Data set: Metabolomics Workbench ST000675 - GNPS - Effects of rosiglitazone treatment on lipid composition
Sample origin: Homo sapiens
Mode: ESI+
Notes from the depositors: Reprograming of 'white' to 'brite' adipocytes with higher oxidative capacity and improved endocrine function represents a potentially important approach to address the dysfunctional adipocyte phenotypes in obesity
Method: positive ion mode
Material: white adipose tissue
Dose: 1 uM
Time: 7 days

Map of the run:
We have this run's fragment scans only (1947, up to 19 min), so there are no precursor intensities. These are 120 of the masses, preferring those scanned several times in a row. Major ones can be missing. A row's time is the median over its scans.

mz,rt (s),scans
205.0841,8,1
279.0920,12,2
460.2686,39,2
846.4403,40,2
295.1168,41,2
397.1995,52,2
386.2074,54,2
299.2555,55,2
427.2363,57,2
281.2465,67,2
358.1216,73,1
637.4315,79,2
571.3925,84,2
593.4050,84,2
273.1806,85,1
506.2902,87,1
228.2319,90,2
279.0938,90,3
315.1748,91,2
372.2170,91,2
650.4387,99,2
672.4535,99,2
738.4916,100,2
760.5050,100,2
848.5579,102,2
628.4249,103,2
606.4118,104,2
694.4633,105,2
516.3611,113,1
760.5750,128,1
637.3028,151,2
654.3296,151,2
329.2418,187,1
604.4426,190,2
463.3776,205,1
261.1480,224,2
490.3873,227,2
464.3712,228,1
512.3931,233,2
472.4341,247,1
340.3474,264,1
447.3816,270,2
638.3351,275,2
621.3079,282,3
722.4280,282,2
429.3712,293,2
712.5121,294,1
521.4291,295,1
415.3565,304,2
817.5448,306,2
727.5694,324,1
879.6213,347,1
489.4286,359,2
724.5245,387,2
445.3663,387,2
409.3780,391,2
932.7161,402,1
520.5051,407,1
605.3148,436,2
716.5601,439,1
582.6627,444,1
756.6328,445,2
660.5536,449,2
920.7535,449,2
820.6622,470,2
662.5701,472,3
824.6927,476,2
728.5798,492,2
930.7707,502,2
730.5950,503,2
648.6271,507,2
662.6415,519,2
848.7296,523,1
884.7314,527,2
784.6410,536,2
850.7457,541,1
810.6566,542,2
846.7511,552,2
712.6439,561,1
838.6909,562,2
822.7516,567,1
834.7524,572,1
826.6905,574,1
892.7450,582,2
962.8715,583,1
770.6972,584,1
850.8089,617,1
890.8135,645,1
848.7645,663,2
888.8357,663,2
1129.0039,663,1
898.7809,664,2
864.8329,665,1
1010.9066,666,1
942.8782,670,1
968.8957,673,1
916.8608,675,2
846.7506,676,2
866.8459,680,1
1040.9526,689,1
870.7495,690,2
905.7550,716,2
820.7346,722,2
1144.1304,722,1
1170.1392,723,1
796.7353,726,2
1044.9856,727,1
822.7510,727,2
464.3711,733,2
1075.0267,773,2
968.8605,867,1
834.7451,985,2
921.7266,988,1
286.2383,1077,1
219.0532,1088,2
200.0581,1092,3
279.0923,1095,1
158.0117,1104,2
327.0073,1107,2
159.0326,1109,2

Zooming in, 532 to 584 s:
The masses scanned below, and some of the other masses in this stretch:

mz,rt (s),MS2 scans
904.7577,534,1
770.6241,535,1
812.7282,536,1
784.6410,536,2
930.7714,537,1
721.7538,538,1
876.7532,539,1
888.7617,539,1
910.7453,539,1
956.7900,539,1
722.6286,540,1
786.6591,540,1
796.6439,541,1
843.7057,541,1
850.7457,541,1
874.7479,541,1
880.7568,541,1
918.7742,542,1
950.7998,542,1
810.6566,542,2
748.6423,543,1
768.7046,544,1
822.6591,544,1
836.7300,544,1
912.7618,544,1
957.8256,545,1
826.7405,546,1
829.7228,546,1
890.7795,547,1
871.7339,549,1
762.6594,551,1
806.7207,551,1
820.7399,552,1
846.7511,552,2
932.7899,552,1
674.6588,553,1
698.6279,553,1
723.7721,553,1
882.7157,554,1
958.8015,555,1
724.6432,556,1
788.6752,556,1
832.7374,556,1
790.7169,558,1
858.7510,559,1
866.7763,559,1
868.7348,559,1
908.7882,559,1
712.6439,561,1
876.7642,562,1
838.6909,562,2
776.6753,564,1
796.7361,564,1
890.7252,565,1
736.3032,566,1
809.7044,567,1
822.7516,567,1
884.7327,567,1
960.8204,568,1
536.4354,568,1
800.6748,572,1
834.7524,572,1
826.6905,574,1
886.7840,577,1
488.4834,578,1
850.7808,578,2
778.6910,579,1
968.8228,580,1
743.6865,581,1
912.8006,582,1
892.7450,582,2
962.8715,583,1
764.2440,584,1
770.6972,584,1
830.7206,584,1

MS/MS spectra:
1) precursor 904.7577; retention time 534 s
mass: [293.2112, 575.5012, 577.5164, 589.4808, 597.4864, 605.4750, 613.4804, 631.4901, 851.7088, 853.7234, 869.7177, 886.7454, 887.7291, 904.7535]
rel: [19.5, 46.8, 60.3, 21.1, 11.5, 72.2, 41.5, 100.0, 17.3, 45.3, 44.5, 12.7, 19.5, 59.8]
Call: Ion formula probably C55H102NO8+.
Annotated peaks: 293.2112 = C18H29O3+; 575.5012 = C37H67O4+; 577.5164 = C37H69O4+; 589.4808 = C37H65O5+; 605.4750 = C37H65O6+; 631.4901 = C39H67O6+; 851.7088 = C55H95O6+ (loss of 2 H2O + NH3); 869.7177 = C55H97O7+ (loss of H2O + NH3); 886.7454 = C55H100NO7+ (loss of H2O); 887.7291 = C55H99O8+ (loss of NH3); 904.7535 = C55H102NO8+ (precursor)

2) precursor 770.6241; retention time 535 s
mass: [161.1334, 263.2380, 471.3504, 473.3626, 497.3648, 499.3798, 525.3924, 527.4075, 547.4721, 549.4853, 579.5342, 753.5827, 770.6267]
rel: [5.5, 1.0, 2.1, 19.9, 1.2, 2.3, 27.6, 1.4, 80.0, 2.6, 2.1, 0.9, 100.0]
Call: Ion formula probably C48H84NO6+.
Annotated peaks: 161.1334 = C12H17+; 473.3626 = C30H49O4+; 525.3924 = C34H53O4+; 547.4721 = C35H63O4+; 770.6267 = C48H84NO6+ (precursor)

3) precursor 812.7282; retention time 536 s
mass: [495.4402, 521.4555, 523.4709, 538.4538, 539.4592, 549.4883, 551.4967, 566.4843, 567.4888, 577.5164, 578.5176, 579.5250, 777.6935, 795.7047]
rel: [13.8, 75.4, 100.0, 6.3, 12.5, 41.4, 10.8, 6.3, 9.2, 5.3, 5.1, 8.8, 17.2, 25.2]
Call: Ion formula probably C49H98NO7+.
Annotated peaks: 495.4402 = C31H59O4+; 523.4709 = C33H63O4+; 777.6935 = C49H93O6+ (loss of H2O + NH3); 795.7047 = C49H95O7+ (loss of NH3)

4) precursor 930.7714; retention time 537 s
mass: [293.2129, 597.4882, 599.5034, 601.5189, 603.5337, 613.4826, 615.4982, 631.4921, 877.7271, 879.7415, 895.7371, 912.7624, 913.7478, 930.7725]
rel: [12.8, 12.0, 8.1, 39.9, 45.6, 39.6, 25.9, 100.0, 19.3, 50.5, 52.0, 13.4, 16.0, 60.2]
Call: Ion formula probably C57H104NO8+.
Annotated peaks: 293.2129 = C18H29O3+; 597.4882 = C39H65O4+; 599.5034 = C39H67O4+; 601.5189 = C39H69O4+; 603.5337 = C39H71O4+; 613.4826 = C39H65O5+; 615.4982 = C39H67O5+; 631.4921 = C39H67O6+; 877.7271 = C57H97O6+ (loss of 2 H2O + NH3); 895.7371 = C57H99O7+ (loss of H2O + NH3); 912.7624 = C57H102NO7+ (loss of H2O); 913.7478 = C57H101O8+ (loss of NH3); 930.7725 = C57H104NO8+ (precursor)

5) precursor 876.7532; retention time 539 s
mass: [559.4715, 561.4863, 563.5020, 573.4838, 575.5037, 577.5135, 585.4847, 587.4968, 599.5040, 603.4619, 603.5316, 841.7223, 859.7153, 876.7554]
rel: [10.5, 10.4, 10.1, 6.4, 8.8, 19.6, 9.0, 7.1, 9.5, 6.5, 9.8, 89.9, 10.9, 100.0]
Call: Ion formula probably C54H100NO7+. The selected precursor is its M+2 isotope peak.

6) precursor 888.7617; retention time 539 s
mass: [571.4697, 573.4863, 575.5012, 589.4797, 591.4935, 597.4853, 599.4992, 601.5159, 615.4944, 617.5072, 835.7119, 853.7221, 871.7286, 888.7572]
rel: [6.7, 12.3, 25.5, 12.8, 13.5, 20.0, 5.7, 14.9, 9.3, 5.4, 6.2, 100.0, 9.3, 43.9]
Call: Ion formula C55H102NO7+; adduct and structure open.

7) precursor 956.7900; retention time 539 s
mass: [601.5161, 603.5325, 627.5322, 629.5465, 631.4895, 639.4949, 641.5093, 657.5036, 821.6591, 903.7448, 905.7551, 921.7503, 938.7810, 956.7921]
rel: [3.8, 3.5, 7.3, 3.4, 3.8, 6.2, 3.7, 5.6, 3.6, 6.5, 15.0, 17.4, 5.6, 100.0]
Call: Ion formula probably C59H106NO8+.
Annotated peaks: 601.5161 = C39H69O4+; 603.5325 = C39H71O4+; 627.5322 = C41H71O4+; 629.5465 = C41H73O4+; 631.4895 = C39H67O6+; 639.4949 = C41H67O5+; 903.7448 = C59H99O6+ (loss of 2 H2O + NH3); 921.7503 = C59H101O7+ (loss of H2O + NH3); 938.7810 = C59H104NO7+ (loss of H2O); 956.7921 = C59H106NO8+ (precursor)

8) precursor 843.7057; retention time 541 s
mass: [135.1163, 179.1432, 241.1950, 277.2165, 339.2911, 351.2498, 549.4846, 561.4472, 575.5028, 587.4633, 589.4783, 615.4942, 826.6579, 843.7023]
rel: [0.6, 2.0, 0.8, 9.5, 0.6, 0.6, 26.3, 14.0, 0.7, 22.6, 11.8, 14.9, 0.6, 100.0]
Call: Ion formula probably C53H95O7+. Another ion of the same compound would help confirm this.
Annotated peaks: 179.1432 = C12H19O+; 277.2165 = C18H29O2+; 549.4846 = C35H65O4+; 587.4633 = C37H63O5+; 615.4942 = C39H67O5+; 843.7023 = C53H95O7+ (precursor)

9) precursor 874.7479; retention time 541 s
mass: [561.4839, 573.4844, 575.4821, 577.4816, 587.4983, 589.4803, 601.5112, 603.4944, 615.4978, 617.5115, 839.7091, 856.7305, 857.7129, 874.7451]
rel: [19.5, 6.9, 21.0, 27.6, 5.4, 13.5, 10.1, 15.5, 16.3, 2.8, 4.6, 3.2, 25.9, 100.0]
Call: Ion formula probably C54H100NO7+.
Annotated peaks: 561.4839 = C36H65O4+; 573.4844 = C37H65O4+; 577.4816 = C36H65O5+; 589.4803 = C37H65O5+; 603.4944 = C38H67O5+; 615.4978 = C39H67O5+; 617.5115 = C39H69O5+; 839.7091 = C54H95O6+ (loss of H2O + NH3); 874.7451 = C54H100NO7+ (precursor)

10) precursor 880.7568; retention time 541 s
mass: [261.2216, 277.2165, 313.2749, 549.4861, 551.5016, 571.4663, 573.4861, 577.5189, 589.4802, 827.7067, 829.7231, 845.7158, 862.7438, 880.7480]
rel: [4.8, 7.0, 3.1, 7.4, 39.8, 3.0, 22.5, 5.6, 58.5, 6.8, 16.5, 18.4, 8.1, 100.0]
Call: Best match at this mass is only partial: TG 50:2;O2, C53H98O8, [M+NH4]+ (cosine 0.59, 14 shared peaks). No confident formula.

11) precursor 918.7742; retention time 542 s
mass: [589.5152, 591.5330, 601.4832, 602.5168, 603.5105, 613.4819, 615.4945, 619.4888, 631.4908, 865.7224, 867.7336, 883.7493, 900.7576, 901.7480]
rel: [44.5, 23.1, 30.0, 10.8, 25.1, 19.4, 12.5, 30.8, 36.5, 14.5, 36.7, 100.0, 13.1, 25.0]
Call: Ion formula probably C56H104NO8+.
Annotated peaks: 589.5152 = C38H69O4+; 591.5330 = C38H71O4+; 601.4832 = C38H65O5+; 602.5168 = C38H68NO4+; 615.4945 = C39H67O5+; 631.4908 = C39H67O6+; 865.7224 = C56H97O6+ (loss of 2 H2O + NH3); 901.7480 = C56H101O8+ (loss of NH3)

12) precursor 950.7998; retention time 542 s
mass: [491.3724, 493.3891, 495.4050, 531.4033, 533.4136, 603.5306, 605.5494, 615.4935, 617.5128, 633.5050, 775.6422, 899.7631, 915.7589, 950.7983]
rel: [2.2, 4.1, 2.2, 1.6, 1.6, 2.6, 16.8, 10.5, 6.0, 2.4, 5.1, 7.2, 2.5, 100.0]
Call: Ion formula probably C57H108NO9+.
Annotated peaks: 491.3724 = C30H51O5+; 493.3891 = C30H53O5+; 495.4050 = C30H55O5+; 605.5494 = C39H73O4+; 617.5128 = C39H69O5+; 633.5050 = C39H69O6+; 775.6422 = C48H87O7+; 915.7589 = C57H103O8+ (loss of H2O + NH3); 950.7983 = C57H108NO9+ (precursor)

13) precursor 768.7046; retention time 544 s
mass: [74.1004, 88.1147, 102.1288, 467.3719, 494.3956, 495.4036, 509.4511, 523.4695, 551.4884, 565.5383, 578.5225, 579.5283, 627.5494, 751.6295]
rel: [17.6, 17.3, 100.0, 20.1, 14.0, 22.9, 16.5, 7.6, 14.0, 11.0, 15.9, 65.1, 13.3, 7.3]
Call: Ion formula probably C47H94NO6+. This scan alone may not settle the call.

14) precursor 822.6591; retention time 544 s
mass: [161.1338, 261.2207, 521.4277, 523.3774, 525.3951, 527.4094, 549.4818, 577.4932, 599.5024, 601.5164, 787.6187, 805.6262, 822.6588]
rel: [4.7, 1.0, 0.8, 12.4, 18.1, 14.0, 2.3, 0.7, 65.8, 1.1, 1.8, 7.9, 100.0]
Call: C52H88NO6+; most likely C52H84O6 as [M+NH4]+. No structure assigned.
Annotated peaks: 161.1338 = C12H17+; 523.3774 = C34H51O4+; 525.3951 = C34H53O4+; 527.4094 = C34H55O4+; 599.5024 = C39H67O4+; 822.6588 = C52H88NO6+ (precursor)

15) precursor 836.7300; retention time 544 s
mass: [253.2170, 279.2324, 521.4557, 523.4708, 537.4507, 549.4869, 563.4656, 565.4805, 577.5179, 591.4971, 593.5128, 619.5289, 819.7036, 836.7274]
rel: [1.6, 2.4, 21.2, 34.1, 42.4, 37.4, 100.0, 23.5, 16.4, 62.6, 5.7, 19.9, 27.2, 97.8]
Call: C51H98NO7+; most likely C51H94O7 as [M+NH4]+. No structure assigned.
Annotated peaks: 521.4557 = C33H61O4+; 523.4708 = C33H63O4+; 537.4507 = C33H61O5+; 549.4869 = C35H65O4+; 563.4656 = C35H63O5+; 565.4805 = C35H65O5+; 577.5179 = C37H69O4+; 591.4971 = C37H67O5+; 593.5128 = C37H69O5+; 619.5289 = C39H71O5+; 819.7036 = C51H95O7+ (loss of NH3); 836.7274 = C51H98NO7+ (precursor)

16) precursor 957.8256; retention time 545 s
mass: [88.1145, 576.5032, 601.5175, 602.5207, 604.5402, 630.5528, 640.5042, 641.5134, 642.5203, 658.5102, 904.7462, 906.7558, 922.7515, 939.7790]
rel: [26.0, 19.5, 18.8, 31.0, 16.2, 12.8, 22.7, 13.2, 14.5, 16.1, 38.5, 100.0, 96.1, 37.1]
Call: Ion formula probably C59H109N2O7+. Another ion of the same compound would help confirm this.

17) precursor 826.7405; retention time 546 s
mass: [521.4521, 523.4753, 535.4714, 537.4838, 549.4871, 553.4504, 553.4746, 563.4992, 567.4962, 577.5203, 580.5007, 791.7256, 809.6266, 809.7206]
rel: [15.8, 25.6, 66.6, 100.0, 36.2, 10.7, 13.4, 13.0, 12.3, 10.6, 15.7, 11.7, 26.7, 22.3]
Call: Ion formula C50H100NO7+; adduct and structure open.

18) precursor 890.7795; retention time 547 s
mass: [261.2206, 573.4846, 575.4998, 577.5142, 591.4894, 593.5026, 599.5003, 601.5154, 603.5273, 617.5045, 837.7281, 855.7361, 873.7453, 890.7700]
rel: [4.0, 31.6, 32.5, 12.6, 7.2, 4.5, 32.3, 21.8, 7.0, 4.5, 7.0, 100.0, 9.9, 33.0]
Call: Ion formula C55H104NO7+; adduct and structure open.

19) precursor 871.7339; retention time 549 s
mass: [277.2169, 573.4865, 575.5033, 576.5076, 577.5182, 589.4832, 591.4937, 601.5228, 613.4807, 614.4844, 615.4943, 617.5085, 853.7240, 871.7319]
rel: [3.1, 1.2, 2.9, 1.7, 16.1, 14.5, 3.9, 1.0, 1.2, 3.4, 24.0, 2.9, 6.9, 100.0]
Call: Ion formula probably C55H99O7+.
Annotated peaks: 277.2169 = C18H29O2+; 573.4865 = C37H65O4+; 575.5033 = C37H67O4+; 577.5182 = C37H69O4+; 589.4832 = C37H65O5+; 601.5228 = C39H69O4+; 613.4807 = C39H65O5+; 615.4943 = C39H67O5+; 853.7240 = C55H97O6+ (loss of H2O); 871.7319 = C55H99O7+ (precursor)

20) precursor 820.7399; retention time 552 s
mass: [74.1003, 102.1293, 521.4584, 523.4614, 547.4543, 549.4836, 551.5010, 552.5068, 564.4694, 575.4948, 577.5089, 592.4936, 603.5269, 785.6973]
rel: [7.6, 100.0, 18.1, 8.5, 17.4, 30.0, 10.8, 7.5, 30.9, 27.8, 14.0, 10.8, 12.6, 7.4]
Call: Ion formula probably C51H98NO6+.
Annotated peaks: 521.4584 = C33H61O4+; 551.5010 = C35H67O4+; 592.4936 = C36H66NO5+; 785.6973 = C51H93O5+ (loss of H2O + NH3)

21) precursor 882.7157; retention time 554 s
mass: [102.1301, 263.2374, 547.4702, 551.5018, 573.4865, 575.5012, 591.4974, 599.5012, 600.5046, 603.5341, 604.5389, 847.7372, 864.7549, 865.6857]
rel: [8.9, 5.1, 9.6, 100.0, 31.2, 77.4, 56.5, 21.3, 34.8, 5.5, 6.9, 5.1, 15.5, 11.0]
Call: Ion formula probably C53H97NNaO7+. Another ion of the same compound would help confirm this.
Annotated peaks: 263.2374 = C18H31O+; 600.5046 = C38H66NO4+; 865.6857 = C53H94NaO7+ (loss of NH3)

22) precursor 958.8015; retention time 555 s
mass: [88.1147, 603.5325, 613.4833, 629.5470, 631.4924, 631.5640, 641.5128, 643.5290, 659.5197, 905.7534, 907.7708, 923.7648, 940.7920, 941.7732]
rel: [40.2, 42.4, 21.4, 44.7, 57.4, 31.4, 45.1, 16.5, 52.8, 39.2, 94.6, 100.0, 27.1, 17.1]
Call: Ion formula probably C59H108NO8+.
Annotated peaks: 603.5325 = C39H71O4+; 613.4833 = C39H65O5+; 629.5470 = C41H73O4+; 631.4924 = C39H67O6+; 631.5640 = C41H75O4+; 641.5128 = C41H69O5+; 643.5290 = C41H71O5+; 905.7534 = C59H101O6+ (loss of 2 H2O + NH3); 923.7648 = C59H103O7+ (loss of H2O + NH3); 940.7920 = C59H106NO7+ (loss of H2O)

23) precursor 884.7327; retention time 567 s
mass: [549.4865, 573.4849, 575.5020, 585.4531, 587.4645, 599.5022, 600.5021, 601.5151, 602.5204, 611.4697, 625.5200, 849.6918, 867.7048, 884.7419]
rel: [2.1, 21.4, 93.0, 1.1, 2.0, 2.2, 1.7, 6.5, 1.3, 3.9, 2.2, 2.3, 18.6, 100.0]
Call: Ion formula probably C55H98NO7+.
Annotated peaks: 573.4849 = C37H65O4+; 575.5020 = C37H67O4+; 601.5151 = C39H69O4+; 611.4697 = C39H63O5+; 867.7048 = C55H95O7+ (loss of NH3); 884.7419 = C55H98NO7+ (precursor)

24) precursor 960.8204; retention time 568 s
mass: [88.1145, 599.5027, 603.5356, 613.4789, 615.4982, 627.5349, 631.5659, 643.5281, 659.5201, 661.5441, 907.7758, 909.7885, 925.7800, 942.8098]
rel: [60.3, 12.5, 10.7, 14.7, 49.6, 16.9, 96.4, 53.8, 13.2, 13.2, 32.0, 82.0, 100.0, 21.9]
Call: Ion formula probably C59H110NO8+.
Annotated peaks: 599.5027 = C39H67O4+; 603.5356 = C39H71O4+; 615.4982 = C39H67O5+; 627.5349 = C41H71O4+; 631.5659 = C41H75O4+; 643.5281 = C41H71O5+; 659.5201 = C41H71O6+; 661.5441 = C41H73O6+; 907.7758 = C59H103O6+ (loss of 2 H2O + NH3); 925.7800 = C59H105O7+ (loss of H2O + NH3); 942.8098 = C59H108NO7+ (loss of H2O)

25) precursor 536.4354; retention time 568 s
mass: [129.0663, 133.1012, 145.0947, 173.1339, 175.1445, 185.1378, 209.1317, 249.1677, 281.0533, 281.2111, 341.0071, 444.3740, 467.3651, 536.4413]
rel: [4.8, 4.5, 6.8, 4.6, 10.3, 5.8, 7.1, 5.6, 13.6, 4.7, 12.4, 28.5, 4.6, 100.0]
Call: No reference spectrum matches. No confident formula. Low-mass fragments fit 173.1339 C13H17+, 133.1012 C10H13+.

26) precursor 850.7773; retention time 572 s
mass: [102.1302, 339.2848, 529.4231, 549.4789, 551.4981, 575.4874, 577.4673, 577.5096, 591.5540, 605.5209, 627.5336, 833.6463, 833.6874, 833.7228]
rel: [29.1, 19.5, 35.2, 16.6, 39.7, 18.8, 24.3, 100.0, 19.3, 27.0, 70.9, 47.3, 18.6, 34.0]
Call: Ion formula probably C53H104NO6+.

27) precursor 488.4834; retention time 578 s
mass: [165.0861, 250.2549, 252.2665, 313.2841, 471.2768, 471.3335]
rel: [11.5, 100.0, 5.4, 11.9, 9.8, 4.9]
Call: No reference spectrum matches. Formula candidates: C33H62NO+ 0.27.

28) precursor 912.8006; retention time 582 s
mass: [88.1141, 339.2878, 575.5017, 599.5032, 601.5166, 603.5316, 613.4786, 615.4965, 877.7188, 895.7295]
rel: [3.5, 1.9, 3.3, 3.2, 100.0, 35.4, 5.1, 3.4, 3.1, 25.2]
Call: C58H106NO6+; most likely C58H102O6 as [M+NH4]+. No structure assigned. This scan alone may not settle the call.
Annotated peaks: 601.5166 = C39H69O4+; 603.5316 = C39H71O4+; 613.4786 = C39H65O5+

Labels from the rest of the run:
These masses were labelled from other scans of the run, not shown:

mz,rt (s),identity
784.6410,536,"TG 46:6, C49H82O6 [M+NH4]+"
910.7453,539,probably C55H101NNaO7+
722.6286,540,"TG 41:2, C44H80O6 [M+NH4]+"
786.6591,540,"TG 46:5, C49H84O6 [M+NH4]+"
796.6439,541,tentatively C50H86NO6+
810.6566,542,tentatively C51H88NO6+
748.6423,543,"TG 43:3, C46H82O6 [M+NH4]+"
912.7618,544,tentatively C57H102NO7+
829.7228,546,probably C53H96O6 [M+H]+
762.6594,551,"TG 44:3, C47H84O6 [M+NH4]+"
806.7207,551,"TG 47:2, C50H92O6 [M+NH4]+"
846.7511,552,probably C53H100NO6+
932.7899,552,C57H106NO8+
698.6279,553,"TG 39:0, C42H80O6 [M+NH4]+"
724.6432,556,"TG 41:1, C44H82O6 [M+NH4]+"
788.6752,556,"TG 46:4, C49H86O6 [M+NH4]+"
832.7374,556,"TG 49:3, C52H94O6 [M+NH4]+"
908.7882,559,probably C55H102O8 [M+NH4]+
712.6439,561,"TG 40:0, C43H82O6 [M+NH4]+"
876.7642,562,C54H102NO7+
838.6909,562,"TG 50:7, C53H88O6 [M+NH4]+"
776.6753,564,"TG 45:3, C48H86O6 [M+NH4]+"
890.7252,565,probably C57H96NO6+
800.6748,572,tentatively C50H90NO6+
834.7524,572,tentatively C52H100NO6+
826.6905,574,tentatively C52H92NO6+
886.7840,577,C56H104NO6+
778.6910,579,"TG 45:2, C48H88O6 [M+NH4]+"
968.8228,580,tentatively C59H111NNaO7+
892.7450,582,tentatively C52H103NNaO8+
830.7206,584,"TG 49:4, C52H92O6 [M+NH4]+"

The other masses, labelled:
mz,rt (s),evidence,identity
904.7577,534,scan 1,tentatively C55H102NO8+
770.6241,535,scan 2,tentatively C48H84NO6+
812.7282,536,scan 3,tentatively C49H98NO7+
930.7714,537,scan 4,tentatively C57H104NO8+
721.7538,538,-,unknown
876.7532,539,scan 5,perhaps an isotope peak of C54H100NO7+
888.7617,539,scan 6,probably C55H102NO7+
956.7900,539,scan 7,tentatively C59H106NO8+
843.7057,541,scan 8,tentatively C53H95O7+
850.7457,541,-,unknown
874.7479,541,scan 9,tentatively C54H100NO7+
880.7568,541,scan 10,unknown
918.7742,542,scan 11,tentatively C56H104NO8+
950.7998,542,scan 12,tentatively C57H108NO9+
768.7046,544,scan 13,tentatively C47H94NO6+
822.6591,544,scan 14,probably C52H84O6 [M+NH4]+
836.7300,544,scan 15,probably C51H94O7 [M+NH4]+
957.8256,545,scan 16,tentatively C59H109N2O7+
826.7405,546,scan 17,probably C50H100NO7+
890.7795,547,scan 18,probably C55H104NO7+
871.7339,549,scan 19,tentatively C55H99O7+
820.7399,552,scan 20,tentatively C51H98NO6+
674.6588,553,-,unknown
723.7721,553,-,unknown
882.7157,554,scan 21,tentatively C53H97NNaO7+
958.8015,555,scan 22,tentatively C59H108NO8+
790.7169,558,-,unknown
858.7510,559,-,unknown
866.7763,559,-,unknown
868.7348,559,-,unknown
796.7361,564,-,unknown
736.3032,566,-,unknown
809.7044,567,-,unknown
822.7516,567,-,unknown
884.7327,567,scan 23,tentatively C55H98NO7+
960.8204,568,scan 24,tentatively C59H110NO8+
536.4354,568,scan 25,unknown
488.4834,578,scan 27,unknown
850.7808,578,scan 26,tentatively C53H104NO6+
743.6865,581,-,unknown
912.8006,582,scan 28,probably C58H102O6 [M+NH4]+
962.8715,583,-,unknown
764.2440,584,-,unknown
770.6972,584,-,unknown